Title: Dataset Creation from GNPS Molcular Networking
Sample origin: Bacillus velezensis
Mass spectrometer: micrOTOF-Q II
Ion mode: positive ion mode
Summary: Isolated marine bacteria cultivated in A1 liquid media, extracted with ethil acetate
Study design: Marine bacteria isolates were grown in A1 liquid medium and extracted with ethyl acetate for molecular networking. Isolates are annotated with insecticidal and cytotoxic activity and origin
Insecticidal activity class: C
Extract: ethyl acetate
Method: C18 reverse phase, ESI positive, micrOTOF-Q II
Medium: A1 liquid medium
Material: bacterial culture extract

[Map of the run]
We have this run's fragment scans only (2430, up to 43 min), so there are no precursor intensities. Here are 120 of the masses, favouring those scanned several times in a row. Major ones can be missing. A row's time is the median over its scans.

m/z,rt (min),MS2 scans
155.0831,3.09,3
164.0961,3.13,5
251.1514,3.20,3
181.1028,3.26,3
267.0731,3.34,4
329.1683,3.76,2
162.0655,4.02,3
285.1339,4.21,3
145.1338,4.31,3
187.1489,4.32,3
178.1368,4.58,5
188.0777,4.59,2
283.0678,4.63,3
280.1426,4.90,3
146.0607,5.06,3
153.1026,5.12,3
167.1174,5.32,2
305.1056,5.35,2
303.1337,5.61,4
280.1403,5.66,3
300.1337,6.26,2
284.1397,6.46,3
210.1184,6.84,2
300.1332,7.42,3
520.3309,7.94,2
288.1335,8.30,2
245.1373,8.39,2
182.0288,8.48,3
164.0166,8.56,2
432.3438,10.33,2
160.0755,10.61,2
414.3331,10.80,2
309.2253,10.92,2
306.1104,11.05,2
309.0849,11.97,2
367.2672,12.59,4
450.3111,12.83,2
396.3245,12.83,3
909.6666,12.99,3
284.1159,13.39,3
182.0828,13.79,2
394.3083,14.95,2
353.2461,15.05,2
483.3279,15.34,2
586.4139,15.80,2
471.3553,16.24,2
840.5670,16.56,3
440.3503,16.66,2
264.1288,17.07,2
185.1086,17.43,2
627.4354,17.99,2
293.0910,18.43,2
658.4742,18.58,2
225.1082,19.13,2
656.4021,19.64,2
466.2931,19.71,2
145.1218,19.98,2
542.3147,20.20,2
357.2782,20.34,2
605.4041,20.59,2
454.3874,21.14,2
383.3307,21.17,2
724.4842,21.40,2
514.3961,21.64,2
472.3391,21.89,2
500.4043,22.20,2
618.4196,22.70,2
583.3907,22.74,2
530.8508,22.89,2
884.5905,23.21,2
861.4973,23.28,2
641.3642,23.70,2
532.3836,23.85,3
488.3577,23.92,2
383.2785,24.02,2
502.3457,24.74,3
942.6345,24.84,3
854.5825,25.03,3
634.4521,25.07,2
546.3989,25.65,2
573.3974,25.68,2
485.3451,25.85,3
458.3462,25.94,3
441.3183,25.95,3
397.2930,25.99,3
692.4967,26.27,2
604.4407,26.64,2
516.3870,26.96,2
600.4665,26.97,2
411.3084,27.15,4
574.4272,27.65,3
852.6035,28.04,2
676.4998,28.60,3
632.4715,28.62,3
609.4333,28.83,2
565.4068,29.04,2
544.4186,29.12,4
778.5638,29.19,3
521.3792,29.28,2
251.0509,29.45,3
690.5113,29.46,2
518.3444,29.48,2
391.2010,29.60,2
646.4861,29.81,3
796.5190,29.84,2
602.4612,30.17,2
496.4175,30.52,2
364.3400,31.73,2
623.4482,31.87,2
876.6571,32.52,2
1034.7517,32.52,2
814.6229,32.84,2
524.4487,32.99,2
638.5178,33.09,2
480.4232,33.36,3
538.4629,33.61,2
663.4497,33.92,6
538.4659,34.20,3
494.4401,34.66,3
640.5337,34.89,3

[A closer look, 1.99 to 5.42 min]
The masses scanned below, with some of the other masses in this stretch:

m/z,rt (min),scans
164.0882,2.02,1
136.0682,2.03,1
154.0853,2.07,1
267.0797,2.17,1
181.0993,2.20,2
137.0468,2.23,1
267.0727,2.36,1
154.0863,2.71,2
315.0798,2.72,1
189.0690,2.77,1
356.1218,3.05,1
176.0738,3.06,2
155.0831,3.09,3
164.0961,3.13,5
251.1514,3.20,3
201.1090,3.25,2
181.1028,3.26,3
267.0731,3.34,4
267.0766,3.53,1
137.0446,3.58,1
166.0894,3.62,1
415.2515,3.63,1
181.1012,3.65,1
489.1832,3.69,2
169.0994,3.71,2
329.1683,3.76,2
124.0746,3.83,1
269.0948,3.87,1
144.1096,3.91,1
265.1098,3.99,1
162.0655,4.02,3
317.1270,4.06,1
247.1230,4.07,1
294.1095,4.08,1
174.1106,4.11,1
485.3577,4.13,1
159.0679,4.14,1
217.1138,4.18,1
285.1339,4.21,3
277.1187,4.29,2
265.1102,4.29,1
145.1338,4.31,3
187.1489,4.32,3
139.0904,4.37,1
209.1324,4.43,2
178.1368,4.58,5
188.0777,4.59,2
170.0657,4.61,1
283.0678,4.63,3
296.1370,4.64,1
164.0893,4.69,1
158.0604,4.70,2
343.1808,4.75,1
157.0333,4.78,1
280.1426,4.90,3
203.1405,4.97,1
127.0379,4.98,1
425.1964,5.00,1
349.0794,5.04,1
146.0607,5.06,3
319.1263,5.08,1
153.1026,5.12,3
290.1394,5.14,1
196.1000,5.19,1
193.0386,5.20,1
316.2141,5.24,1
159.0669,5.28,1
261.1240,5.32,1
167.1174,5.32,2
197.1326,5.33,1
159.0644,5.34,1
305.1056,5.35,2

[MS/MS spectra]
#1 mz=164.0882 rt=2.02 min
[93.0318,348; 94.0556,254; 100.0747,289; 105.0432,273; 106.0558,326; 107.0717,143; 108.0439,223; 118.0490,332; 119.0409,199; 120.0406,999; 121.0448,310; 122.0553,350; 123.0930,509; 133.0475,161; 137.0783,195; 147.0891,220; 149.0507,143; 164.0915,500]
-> Small ions: 118.0490 C4H8NO3+. No formula scored well. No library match.

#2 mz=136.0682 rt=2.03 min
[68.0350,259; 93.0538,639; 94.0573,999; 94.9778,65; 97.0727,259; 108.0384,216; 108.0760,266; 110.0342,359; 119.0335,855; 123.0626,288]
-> Neutral losses: C2H2O to 94.0573. No formula scored well. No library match.

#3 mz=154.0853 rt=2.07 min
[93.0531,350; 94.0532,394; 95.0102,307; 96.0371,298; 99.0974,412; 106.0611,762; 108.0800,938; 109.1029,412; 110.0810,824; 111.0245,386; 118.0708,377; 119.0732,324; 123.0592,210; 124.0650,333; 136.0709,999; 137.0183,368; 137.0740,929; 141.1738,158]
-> Neutral losses: CH2O2 to 108.0800, C3H9N to 95.0102. No formula scored well. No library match.

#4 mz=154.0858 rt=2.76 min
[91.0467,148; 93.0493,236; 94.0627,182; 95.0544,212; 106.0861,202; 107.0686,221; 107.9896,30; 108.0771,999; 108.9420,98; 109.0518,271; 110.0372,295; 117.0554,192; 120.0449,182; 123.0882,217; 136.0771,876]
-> C8H12NO2+; most likely C8H11NO2 as [M+H]+. No structure assigned.

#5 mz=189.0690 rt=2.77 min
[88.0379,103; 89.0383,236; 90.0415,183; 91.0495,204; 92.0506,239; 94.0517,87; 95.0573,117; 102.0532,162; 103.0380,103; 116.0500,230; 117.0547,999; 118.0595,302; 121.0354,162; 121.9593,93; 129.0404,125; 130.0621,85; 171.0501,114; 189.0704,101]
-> Small ions: 102.0532 C4H8NO2+, 88.0379 C3H6NO2+. No formula scored well. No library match.

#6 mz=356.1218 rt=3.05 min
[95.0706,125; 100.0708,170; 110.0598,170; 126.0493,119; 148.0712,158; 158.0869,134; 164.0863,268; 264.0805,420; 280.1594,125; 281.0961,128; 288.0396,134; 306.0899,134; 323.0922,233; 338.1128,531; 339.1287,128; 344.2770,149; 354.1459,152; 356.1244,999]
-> Formula only (level 4): C19H18FN3OS, [M+H]+.
Peaks: 356.1244 precursor | 338.1128 C19H17FN3S+ | 306.0899 C19H16NOS+ | 281.0961 C18H17OS+ | 110.0598 C6H8NO+

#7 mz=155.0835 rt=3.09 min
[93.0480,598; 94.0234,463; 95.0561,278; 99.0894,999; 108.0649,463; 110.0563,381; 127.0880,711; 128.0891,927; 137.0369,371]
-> Tentative composition C7H11N2O2+. A better scan would help confirm this. Some main peaks are unassigned, so the spectrum may be mixed.

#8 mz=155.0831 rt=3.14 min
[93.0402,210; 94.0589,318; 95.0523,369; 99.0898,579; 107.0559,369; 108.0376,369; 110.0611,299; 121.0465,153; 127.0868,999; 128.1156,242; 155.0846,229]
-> Neutral losses: CO to 127.0868, CH3NO to 110.0611. Small ions: 110.0611 C6H8NO+. No formula scored well. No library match.

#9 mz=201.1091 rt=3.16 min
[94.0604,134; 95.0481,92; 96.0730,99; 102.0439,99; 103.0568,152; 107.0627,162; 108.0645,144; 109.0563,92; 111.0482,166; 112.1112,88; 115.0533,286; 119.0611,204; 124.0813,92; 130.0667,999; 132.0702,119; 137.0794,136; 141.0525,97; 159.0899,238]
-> Small ions: 108.0645 C3H10NO3+. No formula scored well. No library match.

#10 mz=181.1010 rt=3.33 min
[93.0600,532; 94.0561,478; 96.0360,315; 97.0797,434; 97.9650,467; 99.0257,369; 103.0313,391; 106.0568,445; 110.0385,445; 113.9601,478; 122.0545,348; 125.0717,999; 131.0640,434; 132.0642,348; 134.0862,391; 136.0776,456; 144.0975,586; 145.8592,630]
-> Neutral losses: CH3NO to 136.0776. No formula scored well. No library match.

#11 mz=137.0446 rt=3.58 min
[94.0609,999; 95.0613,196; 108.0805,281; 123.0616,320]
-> Tentative composition C4H9O5+. Some main peaks are unassigned, so the spectrum may be mixed.

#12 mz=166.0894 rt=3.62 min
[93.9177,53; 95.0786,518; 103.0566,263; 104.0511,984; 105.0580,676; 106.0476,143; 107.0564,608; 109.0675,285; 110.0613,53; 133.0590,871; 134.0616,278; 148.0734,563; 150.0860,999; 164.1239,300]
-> Small ions: 110.0613 C6H8NO+. No formula scored well. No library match.

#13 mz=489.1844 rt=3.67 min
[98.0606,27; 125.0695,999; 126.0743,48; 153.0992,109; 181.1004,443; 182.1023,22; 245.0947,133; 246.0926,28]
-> Tentative composition C20H33N4O6S2+. Estimated probability 0.81.
Peaks: 125.0695 C6H9N2O+

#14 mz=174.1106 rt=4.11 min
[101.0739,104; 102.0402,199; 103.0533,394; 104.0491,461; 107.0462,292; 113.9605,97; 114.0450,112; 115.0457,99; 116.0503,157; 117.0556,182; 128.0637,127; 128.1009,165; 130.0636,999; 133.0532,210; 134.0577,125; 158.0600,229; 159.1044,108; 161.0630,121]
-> Tentative formulas, best first: C8H16NO3+, score 0.18. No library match.

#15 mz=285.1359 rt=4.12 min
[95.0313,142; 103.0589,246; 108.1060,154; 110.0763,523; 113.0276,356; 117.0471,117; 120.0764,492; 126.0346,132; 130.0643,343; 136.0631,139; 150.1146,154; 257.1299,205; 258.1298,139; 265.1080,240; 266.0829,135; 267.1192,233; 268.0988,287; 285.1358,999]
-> Tentative composition C15H17N4O2+. A better scan would help confirm this.

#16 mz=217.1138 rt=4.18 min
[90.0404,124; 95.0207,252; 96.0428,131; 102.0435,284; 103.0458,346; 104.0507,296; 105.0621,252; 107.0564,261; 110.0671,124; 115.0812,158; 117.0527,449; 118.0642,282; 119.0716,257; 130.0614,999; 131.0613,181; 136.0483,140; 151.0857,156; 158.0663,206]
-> No formula scored well. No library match.

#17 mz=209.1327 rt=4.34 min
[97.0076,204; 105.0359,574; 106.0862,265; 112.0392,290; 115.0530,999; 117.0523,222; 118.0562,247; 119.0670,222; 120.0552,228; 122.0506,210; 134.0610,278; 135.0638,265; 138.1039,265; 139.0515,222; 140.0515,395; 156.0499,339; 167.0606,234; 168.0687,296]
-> Small ions: 106.0862 C4H12NO2+. No formula scored well. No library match.

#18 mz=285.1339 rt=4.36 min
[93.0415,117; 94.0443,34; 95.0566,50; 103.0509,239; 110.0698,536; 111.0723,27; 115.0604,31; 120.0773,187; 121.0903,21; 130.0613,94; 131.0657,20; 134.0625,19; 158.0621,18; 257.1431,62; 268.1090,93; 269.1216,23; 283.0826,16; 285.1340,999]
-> Tentative composition C15H17N4O2+. Estimated probability 0.86.
Peaks: 285.1340 precursor | 268.1090 C15H14N3O2+ | 130.0613 C4H8N3O2+ | 120.0773 C3H10N3O2+ | 110.0698 C5H8N3+ | 103.0509 C3H7N2O2+

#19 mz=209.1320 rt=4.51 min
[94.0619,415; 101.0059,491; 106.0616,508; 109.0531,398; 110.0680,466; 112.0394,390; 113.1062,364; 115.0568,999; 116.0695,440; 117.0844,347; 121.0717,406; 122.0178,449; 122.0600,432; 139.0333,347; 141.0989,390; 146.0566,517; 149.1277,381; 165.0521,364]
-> No formula scored well. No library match.

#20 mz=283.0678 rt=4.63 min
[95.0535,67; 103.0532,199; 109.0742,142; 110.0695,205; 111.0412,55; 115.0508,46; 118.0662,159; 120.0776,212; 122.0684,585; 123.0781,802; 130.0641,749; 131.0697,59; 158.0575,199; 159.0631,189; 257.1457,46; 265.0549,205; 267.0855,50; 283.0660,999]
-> Neutral losses: H2O to 265.0549. Tentative formulas, best first: C10H11N4O6+, score 0.66. The first would be C10H10N4O6 as [M+H]+. Under C10H11N4O6+: assigned ions: 265.0549 C10H9N4O5+, 130.0641 C9H8N+, 118.0662 C8H8N+, 115.0508 C4H7N2O2+, 110.0695 C5H8N3+, 109.0742 C6H9N2+, 103.0532 C8H7+. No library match.

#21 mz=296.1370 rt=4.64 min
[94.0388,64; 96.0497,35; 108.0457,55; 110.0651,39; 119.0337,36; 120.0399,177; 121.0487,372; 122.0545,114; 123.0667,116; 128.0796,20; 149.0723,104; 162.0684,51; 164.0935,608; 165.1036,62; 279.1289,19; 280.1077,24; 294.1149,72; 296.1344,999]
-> C12H17N5O4, [M+H]+: N6,N6-Dimethyladenosine or an isomer (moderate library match). OC1C(O)C(CO)OC1n1cnc2c(N(C)C)ncnc21.
Peaks: 296.1344 precursor | 123.0667 C5H7N4+ | 108.0457 C6H6NO+ | 94.0388 C4H4N3+

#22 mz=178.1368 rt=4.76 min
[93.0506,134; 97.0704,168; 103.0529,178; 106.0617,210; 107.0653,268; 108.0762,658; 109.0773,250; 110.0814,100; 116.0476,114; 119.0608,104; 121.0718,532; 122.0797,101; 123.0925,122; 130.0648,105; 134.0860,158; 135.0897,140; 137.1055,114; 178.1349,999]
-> Small ions: 123.0925 C7H11N2+. No formula scored well. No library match.

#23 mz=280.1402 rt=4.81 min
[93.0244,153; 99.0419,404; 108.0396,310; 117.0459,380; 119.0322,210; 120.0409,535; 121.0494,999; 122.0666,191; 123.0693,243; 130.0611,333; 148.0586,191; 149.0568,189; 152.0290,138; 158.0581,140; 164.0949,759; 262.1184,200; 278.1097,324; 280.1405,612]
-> Tentative composition C12H18N5O3+. Estimated probability 0.61.
Peaks: 280.1405 precursor | 130.0611 C4H8N3O2+ | 121.0494 C5H5N4+ | 117.0459 C7H5N2+
Ranked candidates for C12H17N5O3 [M+H]+: 0.28 CN(C)c1ncnc2c1ncn2C1CC(O)C(CO)O1 | 0.04 CN(C)c1ncnc2c1ncn2C1OC(CO)CC1O (in silico) | 0.03 4-[6-(dimethylamino)purin-9-yl]oxane-2,5-diol, CN(C)c1ncnc2c1ncn2C1CC(O)OCC1O | 0.65 none of these

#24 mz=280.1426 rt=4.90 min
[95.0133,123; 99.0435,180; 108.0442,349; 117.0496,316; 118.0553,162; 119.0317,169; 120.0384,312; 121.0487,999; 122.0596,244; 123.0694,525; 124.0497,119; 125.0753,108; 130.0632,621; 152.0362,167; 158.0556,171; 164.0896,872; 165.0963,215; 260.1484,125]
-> Tentative composition C12H18N5O3+. Estimated probability 0.58.
Peaks: 165.0963 C4H13N4O3+ | 158.0556 C5H8N3O3+ | 130.0632 C9H8N+ | 124.0497 C5H6N3O+ | 122.0596 C7H8NO+ | 121.0487 C5H5N4+ | 108.0442 C6H6NO+ | 99.0435 C5H7O2+ | 95.0133 C5H3O2+
Ranked candidates for C12H17N5O3 [M+H]+: 0.21 CN(C)c1ncnc2c1ncn2C1CC(O)C(CO)O1 | 0.05 CN(C)c1ncnc2c1ncn2C1OC(CO)CC1O (in silico) | 0.74 none of these

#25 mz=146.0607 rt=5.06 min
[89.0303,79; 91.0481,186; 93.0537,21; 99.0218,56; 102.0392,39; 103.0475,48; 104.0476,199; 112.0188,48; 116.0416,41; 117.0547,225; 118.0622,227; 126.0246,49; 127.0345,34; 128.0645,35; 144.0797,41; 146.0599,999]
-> Tentative composition C9H8NO+. A better scan would help confirm this.

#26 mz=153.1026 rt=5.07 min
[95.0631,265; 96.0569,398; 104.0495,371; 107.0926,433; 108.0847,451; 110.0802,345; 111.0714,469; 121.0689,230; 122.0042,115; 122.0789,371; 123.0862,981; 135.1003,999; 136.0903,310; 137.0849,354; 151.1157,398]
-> Tentative composition C8H13N2O+. A better scan would help confirm this. Some main peaks are unassigned, so the spectrum may be mixed.

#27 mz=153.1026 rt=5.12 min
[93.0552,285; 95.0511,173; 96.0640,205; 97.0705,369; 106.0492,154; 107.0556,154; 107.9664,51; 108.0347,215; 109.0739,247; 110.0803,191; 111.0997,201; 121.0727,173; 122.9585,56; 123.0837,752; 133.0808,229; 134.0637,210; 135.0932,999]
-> Tentative composition C8H13N2O+. Some main peaks are unassigned, so the spectrum may be mixed.

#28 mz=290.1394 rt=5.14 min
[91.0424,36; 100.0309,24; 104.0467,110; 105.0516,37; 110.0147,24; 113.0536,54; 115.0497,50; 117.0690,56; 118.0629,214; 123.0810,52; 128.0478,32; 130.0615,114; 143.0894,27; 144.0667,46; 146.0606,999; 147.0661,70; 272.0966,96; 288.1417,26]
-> C16H20NO4+; most likely C16H19NO4 as [M+H]+. No structure assigned. Estimated probability 0.82.
Peaks: 146.0606 C9H8NO+ | 144.0667 C6H10NO3+ | 123.0810 C8H11O+ | 118.0629 C8H8N+ | 117.0690 C9H9+

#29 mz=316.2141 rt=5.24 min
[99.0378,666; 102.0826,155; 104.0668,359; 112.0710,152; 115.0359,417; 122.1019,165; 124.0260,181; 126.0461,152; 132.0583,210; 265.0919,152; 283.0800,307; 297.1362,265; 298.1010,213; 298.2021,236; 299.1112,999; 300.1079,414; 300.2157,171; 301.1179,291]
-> Neutral losses: H2O to 298.2021. No formula scored well. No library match.

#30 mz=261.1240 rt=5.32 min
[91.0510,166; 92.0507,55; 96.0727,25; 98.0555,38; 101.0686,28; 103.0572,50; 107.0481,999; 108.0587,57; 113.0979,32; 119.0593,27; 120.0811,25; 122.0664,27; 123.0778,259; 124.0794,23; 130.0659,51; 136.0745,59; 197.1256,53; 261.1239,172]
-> [M+H]+ of C14H16N2O3; probably cyclo(tyrosyl-prolyl), O=C1NC(Cc2ccc(O)cc2)C(=O)N2CCCC12 or a near isomer. Estimated probability 0.71.
Peaks: 261.1239 precursor | 136.0745 C8H10NO+ | 130.0659 C9H8N+ | 107.0481 C7H7O+ | 92.0507 C6H6N+ | 91.0510 C2H7N2O2+

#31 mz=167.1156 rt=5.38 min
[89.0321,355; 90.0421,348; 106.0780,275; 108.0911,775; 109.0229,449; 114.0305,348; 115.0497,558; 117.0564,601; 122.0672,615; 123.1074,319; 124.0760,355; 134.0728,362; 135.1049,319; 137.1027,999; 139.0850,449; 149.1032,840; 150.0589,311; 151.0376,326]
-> Neutral losses: H2O to 149.1032. No formula scored well. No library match.

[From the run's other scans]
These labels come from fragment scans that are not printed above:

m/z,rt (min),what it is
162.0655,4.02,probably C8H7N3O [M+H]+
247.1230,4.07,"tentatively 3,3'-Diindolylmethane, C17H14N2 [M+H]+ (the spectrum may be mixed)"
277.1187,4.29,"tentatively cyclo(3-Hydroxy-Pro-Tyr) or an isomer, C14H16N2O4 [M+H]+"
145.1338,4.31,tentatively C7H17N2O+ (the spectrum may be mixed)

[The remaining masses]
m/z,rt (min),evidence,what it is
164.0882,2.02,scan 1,unknown
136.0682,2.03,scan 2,unknown
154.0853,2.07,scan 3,unknown
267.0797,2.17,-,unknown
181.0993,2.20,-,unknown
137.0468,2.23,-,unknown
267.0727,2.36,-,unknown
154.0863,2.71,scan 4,probably C8H11NO2 [M+H]+
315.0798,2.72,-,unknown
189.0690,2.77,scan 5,unknown
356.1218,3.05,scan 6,probably C19H18FN3OS [M+H]+
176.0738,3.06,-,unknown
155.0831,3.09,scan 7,tentatively C7H11N2O2+ (the spectrum may be mixed)
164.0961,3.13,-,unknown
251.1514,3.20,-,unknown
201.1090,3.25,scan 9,unknown
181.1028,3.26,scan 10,unknown
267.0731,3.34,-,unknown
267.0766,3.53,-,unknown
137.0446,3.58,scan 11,tentatively C4H9O5+ (the spectrum may be mixed)
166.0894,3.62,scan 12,unknown
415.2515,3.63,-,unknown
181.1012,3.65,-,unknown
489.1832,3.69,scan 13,tentatively C20H33N4O6S2+
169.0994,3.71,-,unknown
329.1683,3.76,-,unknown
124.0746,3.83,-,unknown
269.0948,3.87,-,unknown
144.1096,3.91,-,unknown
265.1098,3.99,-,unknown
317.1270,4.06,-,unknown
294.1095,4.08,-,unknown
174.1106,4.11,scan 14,unknown
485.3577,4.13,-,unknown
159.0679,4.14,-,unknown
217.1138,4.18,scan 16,unknown
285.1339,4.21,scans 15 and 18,tentatively C15H17N4O2+
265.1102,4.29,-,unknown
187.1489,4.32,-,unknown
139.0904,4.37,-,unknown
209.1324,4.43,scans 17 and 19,unknown
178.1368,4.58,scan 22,unknown
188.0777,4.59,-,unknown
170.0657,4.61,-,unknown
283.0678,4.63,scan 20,unknown
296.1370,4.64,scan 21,"tentatively N6,N6-Dimethyladenosine or an isomer, C12H17N5O4 [M+H]+"
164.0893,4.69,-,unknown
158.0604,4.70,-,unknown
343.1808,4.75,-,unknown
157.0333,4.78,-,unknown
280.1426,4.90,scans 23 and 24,tentatively C12H18N5O3+
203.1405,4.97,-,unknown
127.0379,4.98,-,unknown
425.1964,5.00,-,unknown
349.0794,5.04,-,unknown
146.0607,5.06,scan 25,tentatively C9H8NO+
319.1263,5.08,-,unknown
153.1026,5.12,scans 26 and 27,tentatively C8H13N2O+ (the spectrum may be mixed)
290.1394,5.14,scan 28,probably C16H19NO4 [M+H]+
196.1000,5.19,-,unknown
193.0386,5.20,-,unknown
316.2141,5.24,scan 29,unknown
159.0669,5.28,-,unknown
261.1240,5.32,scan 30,"likely cyclo(tyrosyl-prolyl) or an isomer, C14H16N2O3 [M+H]+"
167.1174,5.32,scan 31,unknown
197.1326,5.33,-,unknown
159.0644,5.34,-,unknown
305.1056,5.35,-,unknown